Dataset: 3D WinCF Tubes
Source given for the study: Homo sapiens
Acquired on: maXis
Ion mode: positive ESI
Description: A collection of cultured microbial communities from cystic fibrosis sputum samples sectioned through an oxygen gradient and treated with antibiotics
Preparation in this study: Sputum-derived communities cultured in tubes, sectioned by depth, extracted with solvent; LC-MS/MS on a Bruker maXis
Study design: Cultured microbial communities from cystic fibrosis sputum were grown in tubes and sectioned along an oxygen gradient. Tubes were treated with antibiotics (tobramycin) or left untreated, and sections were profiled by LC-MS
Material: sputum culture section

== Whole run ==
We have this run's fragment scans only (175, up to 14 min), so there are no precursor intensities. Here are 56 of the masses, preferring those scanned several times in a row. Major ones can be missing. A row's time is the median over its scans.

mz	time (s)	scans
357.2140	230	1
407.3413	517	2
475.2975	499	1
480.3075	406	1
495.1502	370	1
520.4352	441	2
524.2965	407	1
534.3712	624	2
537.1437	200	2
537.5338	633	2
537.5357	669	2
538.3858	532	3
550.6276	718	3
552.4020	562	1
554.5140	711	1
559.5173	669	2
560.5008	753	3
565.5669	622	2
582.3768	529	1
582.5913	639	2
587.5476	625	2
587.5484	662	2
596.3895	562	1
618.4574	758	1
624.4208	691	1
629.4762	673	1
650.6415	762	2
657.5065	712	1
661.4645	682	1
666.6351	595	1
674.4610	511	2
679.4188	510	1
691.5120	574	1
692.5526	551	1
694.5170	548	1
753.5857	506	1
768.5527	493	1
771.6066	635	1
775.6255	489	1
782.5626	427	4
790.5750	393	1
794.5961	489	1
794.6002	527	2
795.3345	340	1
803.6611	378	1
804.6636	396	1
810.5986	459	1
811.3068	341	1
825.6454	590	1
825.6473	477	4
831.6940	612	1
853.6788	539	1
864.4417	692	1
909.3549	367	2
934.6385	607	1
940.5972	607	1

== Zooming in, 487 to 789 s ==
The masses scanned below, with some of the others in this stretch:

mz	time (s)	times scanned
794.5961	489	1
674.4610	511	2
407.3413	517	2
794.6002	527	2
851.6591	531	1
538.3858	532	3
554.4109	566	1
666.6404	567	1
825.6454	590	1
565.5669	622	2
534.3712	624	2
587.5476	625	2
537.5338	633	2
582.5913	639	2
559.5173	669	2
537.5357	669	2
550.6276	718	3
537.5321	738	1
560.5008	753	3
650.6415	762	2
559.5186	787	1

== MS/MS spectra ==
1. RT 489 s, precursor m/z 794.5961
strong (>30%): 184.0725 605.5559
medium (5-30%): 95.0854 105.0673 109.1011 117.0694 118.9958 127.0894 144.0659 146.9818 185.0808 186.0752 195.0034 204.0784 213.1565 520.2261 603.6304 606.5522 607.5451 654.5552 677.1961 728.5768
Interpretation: By mass alone: 117.0694 C9H9+, 109.1011 C8H13+, 95.0854 C7H11+.

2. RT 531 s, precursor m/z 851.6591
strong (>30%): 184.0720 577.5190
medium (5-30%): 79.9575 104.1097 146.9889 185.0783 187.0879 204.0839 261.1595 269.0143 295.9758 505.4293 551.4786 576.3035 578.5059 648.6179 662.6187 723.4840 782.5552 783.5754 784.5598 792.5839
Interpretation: Mass differences fit C3H9N to 792.5839.

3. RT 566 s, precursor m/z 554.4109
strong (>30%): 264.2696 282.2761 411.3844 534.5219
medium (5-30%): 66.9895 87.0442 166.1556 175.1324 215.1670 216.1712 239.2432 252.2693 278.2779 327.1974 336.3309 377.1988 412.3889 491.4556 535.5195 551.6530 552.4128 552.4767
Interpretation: By mass alone: 87.0442 C4H7O2+.

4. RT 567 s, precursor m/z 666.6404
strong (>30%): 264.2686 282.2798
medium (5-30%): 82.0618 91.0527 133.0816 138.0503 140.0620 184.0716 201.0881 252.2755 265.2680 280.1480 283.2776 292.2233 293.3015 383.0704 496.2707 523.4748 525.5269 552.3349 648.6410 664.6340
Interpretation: Best ion formula, uncertain: C42H84NO4+.

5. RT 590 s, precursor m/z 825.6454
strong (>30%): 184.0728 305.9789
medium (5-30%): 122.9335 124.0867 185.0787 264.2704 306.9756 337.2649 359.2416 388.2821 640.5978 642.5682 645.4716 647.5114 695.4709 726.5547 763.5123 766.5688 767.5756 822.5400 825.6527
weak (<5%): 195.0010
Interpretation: Best ion formula, uncertain: C47H90N2O7P+. (p = 0.74).
Peaks: 388.2821 C24H38NO3+; 726.5547 C45H77NO4P+; 766.5688 C44H81NO7P+ (loss of C3H9N); 825.6527 C47H90N2O7P+ (precursor)

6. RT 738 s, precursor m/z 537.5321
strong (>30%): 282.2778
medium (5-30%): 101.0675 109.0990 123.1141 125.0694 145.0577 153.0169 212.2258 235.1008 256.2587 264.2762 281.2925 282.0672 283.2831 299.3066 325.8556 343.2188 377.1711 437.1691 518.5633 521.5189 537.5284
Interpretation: Best ion formula, uncertain: C34H69N2O2+. A better scan would help confirm this. (p = 0.74).
Peaks: 125.0694 C6H9N2O+; 281.2925 C18H37N2+; 282.2778 C18H36NO+; 299.3066 C18H39N2O+; 537.5284 C34H69N2O2+ (precursor)
Ranked candidates for C34H68N2O2 [M+H]+: N-[2-(hexadecanoylamino)ethyl]hexadecanamide, CCCCCCCCCCCCCCCC(=O)NCCNC(=O)CCCCCCCCCCCCCCC: 0.24; not listed: 0.76

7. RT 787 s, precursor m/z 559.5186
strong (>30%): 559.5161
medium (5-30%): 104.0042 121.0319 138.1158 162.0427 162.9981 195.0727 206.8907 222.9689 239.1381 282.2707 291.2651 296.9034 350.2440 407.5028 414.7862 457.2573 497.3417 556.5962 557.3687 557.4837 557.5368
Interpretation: Best ion formula, uncertain: C34H68N2NaO2+. Another ion of the same compound would help confirm this.

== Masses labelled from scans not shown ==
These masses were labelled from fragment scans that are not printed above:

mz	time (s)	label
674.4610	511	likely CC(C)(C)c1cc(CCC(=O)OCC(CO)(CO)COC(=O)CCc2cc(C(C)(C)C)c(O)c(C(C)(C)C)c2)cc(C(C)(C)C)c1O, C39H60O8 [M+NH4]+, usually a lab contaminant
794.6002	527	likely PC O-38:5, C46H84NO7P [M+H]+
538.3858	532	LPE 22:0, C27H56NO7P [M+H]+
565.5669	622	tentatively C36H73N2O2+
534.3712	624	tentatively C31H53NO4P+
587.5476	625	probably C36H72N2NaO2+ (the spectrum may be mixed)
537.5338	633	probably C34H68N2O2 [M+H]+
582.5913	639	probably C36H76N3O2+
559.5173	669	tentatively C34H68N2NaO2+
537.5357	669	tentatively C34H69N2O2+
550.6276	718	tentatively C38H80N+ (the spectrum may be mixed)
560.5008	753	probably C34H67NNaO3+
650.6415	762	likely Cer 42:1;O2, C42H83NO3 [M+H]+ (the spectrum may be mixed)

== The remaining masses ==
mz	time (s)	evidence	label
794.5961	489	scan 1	unlabelled
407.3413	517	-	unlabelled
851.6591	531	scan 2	unlabelled
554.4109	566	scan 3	unlabelled
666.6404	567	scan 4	tentatively C42H84NO4+
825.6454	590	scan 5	tentatively C47H90N2O7P+
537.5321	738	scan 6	tentatively C34H69N2O2+
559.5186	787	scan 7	tentatively C34H68N2NaO2+